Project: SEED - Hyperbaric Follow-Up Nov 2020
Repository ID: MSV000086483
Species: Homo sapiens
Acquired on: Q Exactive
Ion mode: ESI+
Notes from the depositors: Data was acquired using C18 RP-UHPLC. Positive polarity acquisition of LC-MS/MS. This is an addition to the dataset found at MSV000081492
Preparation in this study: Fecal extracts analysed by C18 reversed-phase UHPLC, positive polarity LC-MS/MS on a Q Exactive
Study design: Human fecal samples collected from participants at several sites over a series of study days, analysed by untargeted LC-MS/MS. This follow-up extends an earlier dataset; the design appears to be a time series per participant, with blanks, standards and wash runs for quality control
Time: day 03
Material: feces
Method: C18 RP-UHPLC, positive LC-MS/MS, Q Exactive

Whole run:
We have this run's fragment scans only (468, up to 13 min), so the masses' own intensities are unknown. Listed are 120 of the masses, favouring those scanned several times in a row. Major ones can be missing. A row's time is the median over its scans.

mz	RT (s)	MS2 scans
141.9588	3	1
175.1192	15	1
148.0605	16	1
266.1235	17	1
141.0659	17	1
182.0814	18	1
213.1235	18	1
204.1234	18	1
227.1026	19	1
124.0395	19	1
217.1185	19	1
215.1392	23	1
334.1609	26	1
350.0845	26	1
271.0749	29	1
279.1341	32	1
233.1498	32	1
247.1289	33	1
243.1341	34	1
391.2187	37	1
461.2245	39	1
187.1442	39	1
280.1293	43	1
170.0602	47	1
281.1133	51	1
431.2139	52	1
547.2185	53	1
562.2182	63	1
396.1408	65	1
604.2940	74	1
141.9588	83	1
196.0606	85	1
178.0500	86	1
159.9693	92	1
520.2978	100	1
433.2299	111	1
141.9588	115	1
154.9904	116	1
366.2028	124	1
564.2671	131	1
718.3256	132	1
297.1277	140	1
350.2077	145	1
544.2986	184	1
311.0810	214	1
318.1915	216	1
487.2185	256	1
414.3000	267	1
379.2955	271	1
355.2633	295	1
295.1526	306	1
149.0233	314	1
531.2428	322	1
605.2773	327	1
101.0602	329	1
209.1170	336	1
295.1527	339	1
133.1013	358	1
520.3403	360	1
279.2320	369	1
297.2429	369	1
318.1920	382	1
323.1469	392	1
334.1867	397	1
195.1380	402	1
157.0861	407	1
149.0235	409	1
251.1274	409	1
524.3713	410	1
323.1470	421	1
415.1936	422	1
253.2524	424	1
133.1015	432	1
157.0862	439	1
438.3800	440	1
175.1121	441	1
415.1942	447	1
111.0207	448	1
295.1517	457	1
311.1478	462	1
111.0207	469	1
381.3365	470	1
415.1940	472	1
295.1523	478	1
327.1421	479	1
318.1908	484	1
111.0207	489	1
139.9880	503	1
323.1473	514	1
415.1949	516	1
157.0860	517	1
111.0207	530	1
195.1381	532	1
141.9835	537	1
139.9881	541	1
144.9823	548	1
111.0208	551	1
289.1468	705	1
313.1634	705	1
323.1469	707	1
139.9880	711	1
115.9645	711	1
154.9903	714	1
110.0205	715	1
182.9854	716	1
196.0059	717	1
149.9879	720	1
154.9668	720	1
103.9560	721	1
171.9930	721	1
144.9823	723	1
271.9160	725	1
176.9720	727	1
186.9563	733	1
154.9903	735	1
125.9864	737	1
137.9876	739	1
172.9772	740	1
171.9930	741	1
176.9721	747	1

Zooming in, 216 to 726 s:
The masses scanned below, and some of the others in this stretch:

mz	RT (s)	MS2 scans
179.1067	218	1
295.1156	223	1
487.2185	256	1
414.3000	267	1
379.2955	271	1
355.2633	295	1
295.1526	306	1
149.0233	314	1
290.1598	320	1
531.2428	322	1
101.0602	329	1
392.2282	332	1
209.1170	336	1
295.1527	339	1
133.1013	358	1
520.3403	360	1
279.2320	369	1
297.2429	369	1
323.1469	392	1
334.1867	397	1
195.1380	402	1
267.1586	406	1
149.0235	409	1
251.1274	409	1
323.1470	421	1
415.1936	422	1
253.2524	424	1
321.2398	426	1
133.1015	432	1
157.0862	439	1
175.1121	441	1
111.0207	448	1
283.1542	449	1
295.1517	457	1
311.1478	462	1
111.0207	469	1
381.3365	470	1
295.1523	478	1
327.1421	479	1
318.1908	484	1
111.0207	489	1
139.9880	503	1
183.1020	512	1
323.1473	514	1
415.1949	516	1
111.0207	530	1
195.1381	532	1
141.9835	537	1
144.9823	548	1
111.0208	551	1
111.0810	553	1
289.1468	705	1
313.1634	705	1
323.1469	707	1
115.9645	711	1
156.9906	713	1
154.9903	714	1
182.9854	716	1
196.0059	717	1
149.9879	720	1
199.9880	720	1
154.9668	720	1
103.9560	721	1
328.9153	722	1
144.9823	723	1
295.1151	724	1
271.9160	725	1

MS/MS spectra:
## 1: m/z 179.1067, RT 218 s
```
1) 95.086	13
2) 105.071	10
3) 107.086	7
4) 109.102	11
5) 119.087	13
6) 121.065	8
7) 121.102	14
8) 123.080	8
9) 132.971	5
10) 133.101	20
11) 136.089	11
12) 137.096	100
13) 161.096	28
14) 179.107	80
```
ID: C11H15O2+; most likely C11H14O2 as [M+H]+. No structure assigned. Estimated probability 0.83. Class: Organooxygen compounds.
Possible structures for C11H14O2 [M+H]+ (probability):
0.16 3-acetyl-2,4,4-trimethylcyclohexa-2,5-dien-1-one, CC(=O)C1=C(C)C(=O)C=CC1(C)C
0.10 2,6-dimethyl-6-(2-oxopropyl)cyclohexa-2,4-dien-1-one, CC(=O)CC1(C)C=CC=C(C)C1=O
0.07 5-acetyl-4,6,6-trimethylcyclohexa-2,4-dien-1-one, CC(=O)C1=C(C)C=CC(=O)C1(C)C
0.67 none of these
Fragment ions:
m/z 95.086 C7H11+ (loss of C4H4O2)
m/z 105.071 C8H9+ (loss of C3H6O2)
m/z 107.086 C8H11+ (loss of C3H4O2)
m/z 109.102 C8H13+ (loss of C3H2O2)
m/z 119.087 C9H11+ (loss of C2H4O2)
m/z 121.065 C8H9O+ (loss of C3H6O)
m/z 121.102 C9H13+ (loss of C2H2O2)
m/z 133.101 C10H13+ (loss of CH2O2)
m/z 136.089 C9H12O+•
m/z 137.096 C9H13O+ (loss of C2H2O)
m/z 161.096 C11H13O+ (loss of H2O)
m/z 179.107 C11H15O2+ (precursor)

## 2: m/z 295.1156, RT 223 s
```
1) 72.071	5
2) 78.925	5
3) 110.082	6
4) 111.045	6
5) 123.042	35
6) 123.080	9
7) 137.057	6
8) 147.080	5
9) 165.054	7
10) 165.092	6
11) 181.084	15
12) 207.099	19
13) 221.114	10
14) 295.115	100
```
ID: Best ion formula, uncertain: C13H20NaO6+. This scan alone may not settle the call. Estimated probability 0.75.
Fragment ions:
m/z 111.045 C6H7O2+
m/z 123.042 C5H8NaO2+
m/z 137.057 C6H10NaO2+
m/z 165.054 C9H9O3+
m/z 165.092 C10H13O2+
m/z 181.084 C8H14NaO3+
m/z 207.099 C10H16NaO3+ (loss of C3H4O3)
m/z 295.115 C13H20NaO6+ (precursor)

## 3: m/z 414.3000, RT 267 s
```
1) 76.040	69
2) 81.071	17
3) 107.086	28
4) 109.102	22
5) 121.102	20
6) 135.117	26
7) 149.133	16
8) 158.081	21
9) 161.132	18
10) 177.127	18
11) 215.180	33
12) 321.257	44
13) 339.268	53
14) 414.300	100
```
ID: Likely Glycoursodeoxycholic acid, CC(CCC(=O)NCC(=O)O)C1CCC2C3C(O)CC4CC(O)CCC4(C)C3CCC12C (C26H43NO5, [M+H-2H2O]+). Estimated probability 0.79. Class: Steroids and steroid derivatives.
Possible structures for C26H43NO5 [M+H-2H2O]+ (probability):
0.79 Glycoursodeoxycholic acid, CC(CCC(=O)NCC(=O)O)C1CCC2C3C(O)CC4CC(O)CCC4(C)C3CCC12C
0.03 glycodeoxycholic acid, CC(CCC(=O)NCC(=O)O)C1CCC2C3CCC4CC(O)CCC4(C)C3CC(O)C12C
0.03 Glycohyodeoxycholic acid, CC(CCC(=O)NCC(=O)O)C1CCC2C3CC(O)C4CC(O)CCC4(C)C3CCC12C
0.15 none of these
Fragment ions:
m/z 76.040 C2H6NO2+
m/z 81.071 C6H9+
m/z 107.086 C8H11+
m/z 109.102 C8H13+
m/z 121.102 C9H13+
m/z 135.117 C10H15+
m/z 149.133 C11H17+
m/z 158.081 C7H12NO3+
m/z 161.132 C12H17+
m/z 177.127 C12H17O+
m/z 215.180 C16H23+
m/z 339.268 C24H35O+ (loss of C2H5NO2)
m/z 414.300 C26H40NO3+ (precursor)

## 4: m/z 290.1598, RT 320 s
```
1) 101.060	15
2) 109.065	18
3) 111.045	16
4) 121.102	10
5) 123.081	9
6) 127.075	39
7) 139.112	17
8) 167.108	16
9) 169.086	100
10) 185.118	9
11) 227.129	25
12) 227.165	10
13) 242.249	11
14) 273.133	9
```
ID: C13H24NO6+; most likely C13H20O6 as [M+NH4]+. No structure assigned. Estimated probability 0.90.
Possible structures for C13H20O6 [M+NH4]+ (probability):
0.05 6,8-dioxotridecanedioic acid, O=C(O)CCCCC(=O)CC(=O)CCCCC(=O)O
0.03 CCC1CC(=O)OC(C)CC(=O)OC(C)CC(=O)O1
0.03 CC(C)(CC(=O)CC(=O)CC(C)(C)C(=O)O)C(=O)O (in silico)
0.89 none of these
Fragment ions:
m/z 101.060 C5H9O2+
m/z 109.065 C7H9O+
m/z 111.045 C6H7O2+
m/z 121.102 C9H13+
m/z 127.075 C7H11O2+
m/z 139.112 C9H15O+
m/z 167.108 C10H15O2+
m/z 169.086 C9H13O3+
m/z 185.118 C10H17O3+
m/z 227.129 C12H19O4+ (loss of CH5NO2)
m/z 273.133 C13H21O6+ (loss of NH3)

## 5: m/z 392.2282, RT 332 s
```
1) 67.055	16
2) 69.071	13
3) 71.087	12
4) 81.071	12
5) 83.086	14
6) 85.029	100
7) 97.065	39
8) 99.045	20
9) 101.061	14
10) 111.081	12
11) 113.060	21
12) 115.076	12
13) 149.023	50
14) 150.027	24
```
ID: Best ion formula, uncertain: C18H34NO8+. Estimated probability 0.62.
Fragment ions:
m/z 67.055 C5H7+
m/z 69.071 C5H9+
m/z 71.087 C5H11+
m/z 81.071 C6H9+
m/z 83.086 C6H11+
m/z 85.029 C4H5O2+
m/z 97.065 C6H9O+
m/z 99.045 C5H7O2+
m/z 101.061 C5H9O2+
m/z 111.081 C7H11O+
m/z 113.060 C6H9O2+
m/z 115.076 C6H11O2+
m/z 149.023 C8H5O3+

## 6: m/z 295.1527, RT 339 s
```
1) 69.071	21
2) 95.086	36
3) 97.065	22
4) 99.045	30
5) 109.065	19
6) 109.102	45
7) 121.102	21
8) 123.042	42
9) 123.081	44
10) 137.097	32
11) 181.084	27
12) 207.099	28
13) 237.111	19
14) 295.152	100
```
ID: Fragments with one fitting formula: 137.097 C9H13O+, 109.102 C8H13+, 109.065 C7H9O+, 97.065 C6H9O+. No formula scored well. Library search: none.

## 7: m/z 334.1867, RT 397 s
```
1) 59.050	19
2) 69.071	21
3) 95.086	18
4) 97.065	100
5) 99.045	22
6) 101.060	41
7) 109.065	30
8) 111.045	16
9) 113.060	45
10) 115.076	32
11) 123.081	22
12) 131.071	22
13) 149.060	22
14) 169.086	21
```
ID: C15H28NO7+; most likely C15H24O7 as [M+NH4]+. No structure assigned. Estimated probability 0.90.
Possible structures for C15H24O7 [M+NH4]+ (probability):
0.11 CC1(C)OCC(C2OC(C)(C)OC2C2OC(C)(C)OC2=O)O1
0.89 none of these
Fragment ions:
m/z 59.050 C3H7O+
m/z 69.071 C5H9+
m/z 95.086 C7H11+
m/z 97.065 C6H9O+
m/z 99.045 C5H7O2+
m/z 101.060 C5H9O2+
m/z 109.065 C7H9O+
m/z 111.045 C6H7O2+
m/z 113.060 C6H9O2+
m/z 115.076 C6H11O2+
m/z 131.071 C6H11O3+
m/z 149.060 C9H9O2+
m/z 169.086 C9H13O3+

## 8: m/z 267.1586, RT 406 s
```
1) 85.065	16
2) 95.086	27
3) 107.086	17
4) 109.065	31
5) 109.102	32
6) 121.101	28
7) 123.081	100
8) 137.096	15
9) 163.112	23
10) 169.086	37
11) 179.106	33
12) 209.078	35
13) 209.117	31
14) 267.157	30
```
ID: Best ion formula, uncertain: C15H23O4+. Estimated probability 0.80.
Fragment ions:
m/z 85.065 C5H9O+
m/z 95.086 C7H11+
m/z 107.086 C8H11+
m/z 109.065 C7H9O+
m/z 109.102 C8H13+
m/z 121.101 C9H13+
m/z 137.096 C9H13O+
m/z 163.112 C11H15O+
m/z 169.086 C9H13O3+ (loss of C6H10O)
m/z 209.117 C12H17O3+ (loss of C3H6O)
m/z 267.157 C15H23O4+ (precursor)

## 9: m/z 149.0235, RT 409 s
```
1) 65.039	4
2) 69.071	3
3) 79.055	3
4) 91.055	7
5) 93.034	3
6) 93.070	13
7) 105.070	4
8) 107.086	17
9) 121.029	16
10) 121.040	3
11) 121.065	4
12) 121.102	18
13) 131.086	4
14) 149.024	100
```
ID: Ion formula C8H5O3+; adduct and structure open.

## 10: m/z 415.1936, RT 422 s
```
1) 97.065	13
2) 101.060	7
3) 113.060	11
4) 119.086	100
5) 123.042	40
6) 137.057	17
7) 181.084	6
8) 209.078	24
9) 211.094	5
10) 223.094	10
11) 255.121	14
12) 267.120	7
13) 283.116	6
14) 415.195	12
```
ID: Fragments with one fitting formula: 119.086 C9H11+, 113.060 C6H9O2+, 101.060 C5H9O2+, 97.065 C6H9O+. Ranked ion formulas (unconfirmed): C18H32NaO9+ 0.20. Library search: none.

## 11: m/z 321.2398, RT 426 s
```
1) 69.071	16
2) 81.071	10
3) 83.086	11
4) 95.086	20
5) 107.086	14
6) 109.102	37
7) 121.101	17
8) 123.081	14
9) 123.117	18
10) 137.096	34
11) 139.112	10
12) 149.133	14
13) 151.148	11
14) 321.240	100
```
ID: Fragments with one fitting formula: 151.148 C11H19+, 139.112 C9H15O+, 123.117 C9H15+, 121.101 C9H13+, 109.102 C8H13+, 95.086 C7H11+, 81.071 C6H9+. No formula scored well. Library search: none.

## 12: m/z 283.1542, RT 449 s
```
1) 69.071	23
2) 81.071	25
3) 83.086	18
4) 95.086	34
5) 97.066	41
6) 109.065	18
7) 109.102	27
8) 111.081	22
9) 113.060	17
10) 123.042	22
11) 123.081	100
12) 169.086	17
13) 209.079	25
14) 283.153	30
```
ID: C15H23O5+; most likely C15H22O5 as [M+H]+. No structure assigned. Estimated probability 0.78.
Fragment ions:
m/z 69.071 C5H9+
m/z 81.071 C6H9+
m/z 83.086 C6H11+
m/z 95.086 C7H11+
m/z 97.066 C6H9O+
m/z 109.065 C7H9O+
m/z 109.102 C8H13+
m/z 111.081 C7H11O+
m/z 113.060 C6H9O2+
m/z 169.086 C9H13O3+
m/z 283.153 C15H23O5+ (precursor)

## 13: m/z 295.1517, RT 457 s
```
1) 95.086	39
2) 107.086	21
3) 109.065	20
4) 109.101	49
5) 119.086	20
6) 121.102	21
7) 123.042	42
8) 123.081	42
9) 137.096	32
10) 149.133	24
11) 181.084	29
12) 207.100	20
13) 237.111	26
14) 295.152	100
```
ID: Best ion formula, uncertain: C14H24NaO5+. Another ion of the same compound would help confirm this. Estimated probability 0.77.
Fragment ions:
m/z 95.086 C7H11+
m/z 107.086 C8H11+
m/z 109.065 C7H9O+
m/z 109.101 C8H13+
m/z 119.086 C9H11+
m/z 121.102 C9H13+
m/z 123.042 C5H8NaO2+
m/z 137.096 C9H13O+
m/z 149.133 C11H17+
m/z 181.084 C8H14NaO3+
m/z 207.100 C10H16NaO3+ (loss of C4H8O2)
m/z 237.111 C11H18NaO4+ (loss of C3H6O)
m/z 295.152 C14H24NaO5+ (precursor)

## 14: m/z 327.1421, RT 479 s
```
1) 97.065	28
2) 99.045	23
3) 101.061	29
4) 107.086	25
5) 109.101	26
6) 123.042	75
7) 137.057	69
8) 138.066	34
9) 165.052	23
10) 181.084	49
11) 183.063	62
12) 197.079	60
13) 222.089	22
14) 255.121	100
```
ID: Best ion formula, uncertain: C14H24NaO7+. Estimated probability 0.56.
Fragment ions:
m/z 97.065 C6H9O+
m/z 99.045 C5H7O2+
m/z 101.061 C5H9O2+
m/z 107.086 C8H11+
m/z 109.101 C8H13+
m/z 123.042 C5H8NaO2+
m/z 137.057 C6H10NaO2+
m/z 165.052 C7H10NaO3+
m/z 181.084 C8H14NaO3+
m/z 183.063 C7H12NaO4+
m/z 197.079 C8H14NaO4+
m/z 222.089 C12H14O4+•
m/z 255.121 C11H20NaO5+ (loss of C3H4O2)

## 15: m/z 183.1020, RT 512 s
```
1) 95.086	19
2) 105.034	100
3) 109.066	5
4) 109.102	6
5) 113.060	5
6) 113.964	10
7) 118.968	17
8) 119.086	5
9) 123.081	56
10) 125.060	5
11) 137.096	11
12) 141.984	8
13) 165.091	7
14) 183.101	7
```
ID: C10H15O3+; most likely C10H14O3 as [M+H]+. No structure assigned. Estimated probability 0.76.
Fragment ions:
m/z 95.086 C7H11+ (loss of C3H4O3)
m/z 105.034 C7H5O+
m/z 109.066 C7H9O+ (loss of C3H6O2)
m/z 109.102 C8H13+ (loss of C2H2O3)
m/z 113.060 C6H9O2+ (loss of C4H6O)
m/z 119.086 C9H11+ (loss of CH2O2 + H2O)
m/z 125.060 C7H9O2+ (loss of C3H6O)
m/z 137.096 C9H13O+ (loss of CH2O2)
m/z 165.091 C10H13O2+ (loss of H2O)
m/z 183.101 C10H15O3+ (precursor)

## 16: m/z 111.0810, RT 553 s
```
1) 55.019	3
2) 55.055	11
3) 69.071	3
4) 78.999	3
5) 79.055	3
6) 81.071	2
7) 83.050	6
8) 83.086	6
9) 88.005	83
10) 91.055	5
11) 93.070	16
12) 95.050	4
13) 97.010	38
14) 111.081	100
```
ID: C7H11O+; most likely C7H10O as [M+H]+. No structure assigned.

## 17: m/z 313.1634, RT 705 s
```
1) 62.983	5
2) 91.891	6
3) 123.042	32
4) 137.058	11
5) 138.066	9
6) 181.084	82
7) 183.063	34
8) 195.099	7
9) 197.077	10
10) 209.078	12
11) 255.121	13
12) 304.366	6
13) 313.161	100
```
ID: C14H26NaO6+; most likely C14H26O6 as [M+Na]+. No structure assigned. Estimated probability 0.87.
Fragment ions:
m/z 123.042 C5H8NaO2+
m/z 137.058 C6H10NaO2+
m/z 181.084 C8H14NaO3+
m/z 183.063 C7H12NaO4+
m/z 195.099 C9H16NaO3+
m/z 209.078 C9H14NaO4+
m/z 255.121 C11H20NaO5+ (loss of C3H6O)
m/z 313.161 C14H26NaO6+ (precursor)

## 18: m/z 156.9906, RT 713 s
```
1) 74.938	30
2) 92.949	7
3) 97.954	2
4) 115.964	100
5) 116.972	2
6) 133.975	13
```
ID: Reads as inorganic or metal-containing ion. Estimated probability 0.80.

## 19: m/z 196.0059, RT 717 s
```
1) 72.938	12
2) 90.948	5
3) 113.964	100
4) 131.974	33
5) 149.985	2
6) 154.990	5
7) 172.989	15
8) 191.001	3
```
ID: Reads as inorganic or metal-containing ion. Estimated probability 0.80.

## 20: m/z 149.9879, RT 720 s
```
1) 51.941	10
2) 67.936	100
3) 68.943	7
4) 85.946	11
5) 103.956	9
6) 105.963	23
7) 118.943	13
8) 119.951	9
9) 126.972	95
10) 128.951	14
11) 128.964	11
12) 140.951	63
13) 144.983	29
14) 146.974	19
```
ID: Reads as inorganic or metal-containing ion. Estimated probability 0.80.

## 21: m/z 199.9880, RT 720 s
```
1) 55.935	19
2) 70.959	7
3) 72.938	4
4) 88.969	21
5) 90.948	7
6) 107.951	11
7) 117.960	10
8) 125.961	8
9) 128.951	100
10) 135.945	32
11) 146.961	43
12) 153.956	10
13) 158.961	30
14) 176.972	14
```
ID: Reads as inorganic or metal-containing ion. Estimated probability 0.80.

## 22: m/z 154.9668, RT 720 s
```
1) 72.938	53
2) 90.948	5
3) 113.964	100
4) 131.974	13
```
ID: Reads as inorganic or metal-containing ion. Estimated probability 0.80.

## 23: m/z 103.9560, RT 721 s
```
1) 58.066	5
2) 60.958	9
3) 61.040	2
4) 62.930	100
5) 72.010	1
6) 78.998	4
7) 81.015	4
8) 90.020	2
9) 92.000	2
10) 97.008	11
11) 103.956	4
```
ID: Reads as inorganic or metal-containing ion. Estimated probability 0.80.

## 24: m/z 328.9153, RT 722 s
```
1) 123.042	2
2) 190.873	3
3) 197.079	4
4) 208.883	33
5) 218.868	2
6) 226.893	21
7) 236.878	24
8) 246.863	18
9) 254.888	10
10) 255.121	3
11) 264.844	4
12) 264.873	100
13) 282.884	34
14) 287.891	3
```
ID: Reads as inorganic or metal-containing ion. Estimated probability 0.80.

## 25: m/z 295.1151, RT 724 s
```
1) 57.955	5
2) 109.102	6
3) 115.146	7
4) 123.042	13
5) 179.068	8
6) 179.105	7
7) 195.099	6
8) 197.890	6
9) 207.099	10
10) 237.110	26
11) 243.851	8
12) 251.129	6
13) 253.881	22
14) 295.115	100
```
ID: Best ion formula, uncertain: C13H20NaO6+. This spectrum alone may not be enough to confirm it. Estimated probability 0.56.
Fragment ions:
m/z 109.102 C8H13+
m/z 123.042 C5H8NaO2+
m/z 179.068 C8H12NaO3+
m/z 179.105 C9H16NaO2+
m/z 195.099 C9H16NaO3+
m/z 207.099 C10H16NaO3+ (loss of C3H4O3)
m/z 237.110 C11H18NaO4+ (loss of C2H2O2)
m/z 295.115 C13H20NaO6+ (precursor)

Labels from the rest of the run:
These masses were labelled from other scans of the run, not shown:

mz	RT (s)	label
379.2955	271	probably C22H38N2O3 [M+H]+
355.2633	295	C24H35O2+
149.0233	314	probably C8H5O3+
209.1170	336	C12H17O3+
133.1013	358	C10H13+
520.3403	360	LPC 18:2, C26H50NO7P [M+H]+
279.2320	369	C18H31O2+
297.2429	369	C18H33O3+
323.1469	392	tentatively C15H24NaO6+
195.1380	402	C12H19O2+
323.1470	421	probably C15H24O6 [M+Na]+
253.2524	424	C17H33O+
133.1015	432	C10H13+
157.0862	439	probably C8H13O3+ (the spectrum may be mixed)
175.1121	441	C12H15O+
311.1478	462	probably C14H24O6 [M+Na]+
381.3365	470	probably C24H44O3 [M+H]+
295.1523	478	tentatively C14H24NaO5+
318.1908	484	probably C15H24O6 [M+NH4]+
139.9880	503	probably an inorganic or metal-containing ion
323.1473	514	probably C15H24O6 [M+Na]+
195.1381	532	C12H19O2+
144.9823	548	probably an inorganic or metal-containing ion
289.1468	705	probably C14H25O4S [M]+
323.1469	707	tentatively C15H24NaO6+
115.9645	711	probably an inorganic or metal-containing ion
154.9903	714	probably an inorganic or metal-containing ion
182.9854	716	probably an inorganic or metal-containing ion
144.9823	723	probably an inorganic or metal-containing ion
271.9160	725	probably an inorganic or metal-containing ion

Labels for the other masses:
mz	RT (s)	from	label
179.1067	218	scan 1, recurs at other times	probably C11H14O2 [M+H]+ (perhaps background, or a peak's tail)
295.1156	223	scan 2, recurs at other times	tentatively C13H20NaO6+ (perhaps background, or a peak's tail)
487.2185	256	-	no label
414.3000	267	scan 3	likely Glycoursodeoxycholic acid, C26H43NO5 [M+H-2H2O]+
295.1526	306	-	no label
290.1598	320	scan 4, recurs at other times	probably C13H20O6 [M+NH4]+ (perhaps background, or a peak's tail)
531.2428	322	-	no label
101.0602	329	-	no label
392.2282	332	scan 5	tentatively C18H34NO8+
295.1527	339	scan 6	no label
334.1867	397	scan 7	probably C15H24O7 [M+NH4]+
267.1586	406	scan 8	tentatively C15H23O4+
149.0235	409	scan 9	probably C8H5O3+
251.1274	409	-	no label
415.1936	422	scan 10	no label
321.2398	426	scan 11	no label
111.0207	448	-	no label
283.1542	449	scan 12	probably C15H22O5 [M+H]+
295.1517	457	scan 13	tentatively C14H24NaO5+
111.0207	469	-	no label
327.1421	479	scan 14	tentatively C14H24NaO7+
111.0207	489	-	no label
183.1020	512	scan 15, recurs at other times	probably C10H14O3 [M+H]+ (perhaps background, or a peak's tail)
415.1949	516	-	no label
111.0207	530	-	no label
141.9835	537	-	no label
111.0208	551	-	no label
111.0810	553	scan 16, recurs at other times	probably C7H10O [M+H]+ (perhaps background, or a peak's tail)
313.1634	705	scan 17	probably C14H26O6 [M+Na]+
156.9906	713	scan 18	probably an inorganic or metal-containing ion
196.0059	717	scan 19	probably an inorganic or metal-containing ion
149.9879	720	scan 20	probably an inorganic or metal-containing ion
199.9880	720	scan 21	probably an inorganic or metal-containing ion
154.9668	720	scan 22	probably an inorganic or metal-containing ion
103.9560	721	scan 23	probably an inorganic or metal-containing ion
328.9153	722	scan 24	probably an inorganic or metal-containing ion
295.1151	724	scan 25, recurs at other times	tentatively C13H20NaO6+ (perhaps background, or a peak's tail)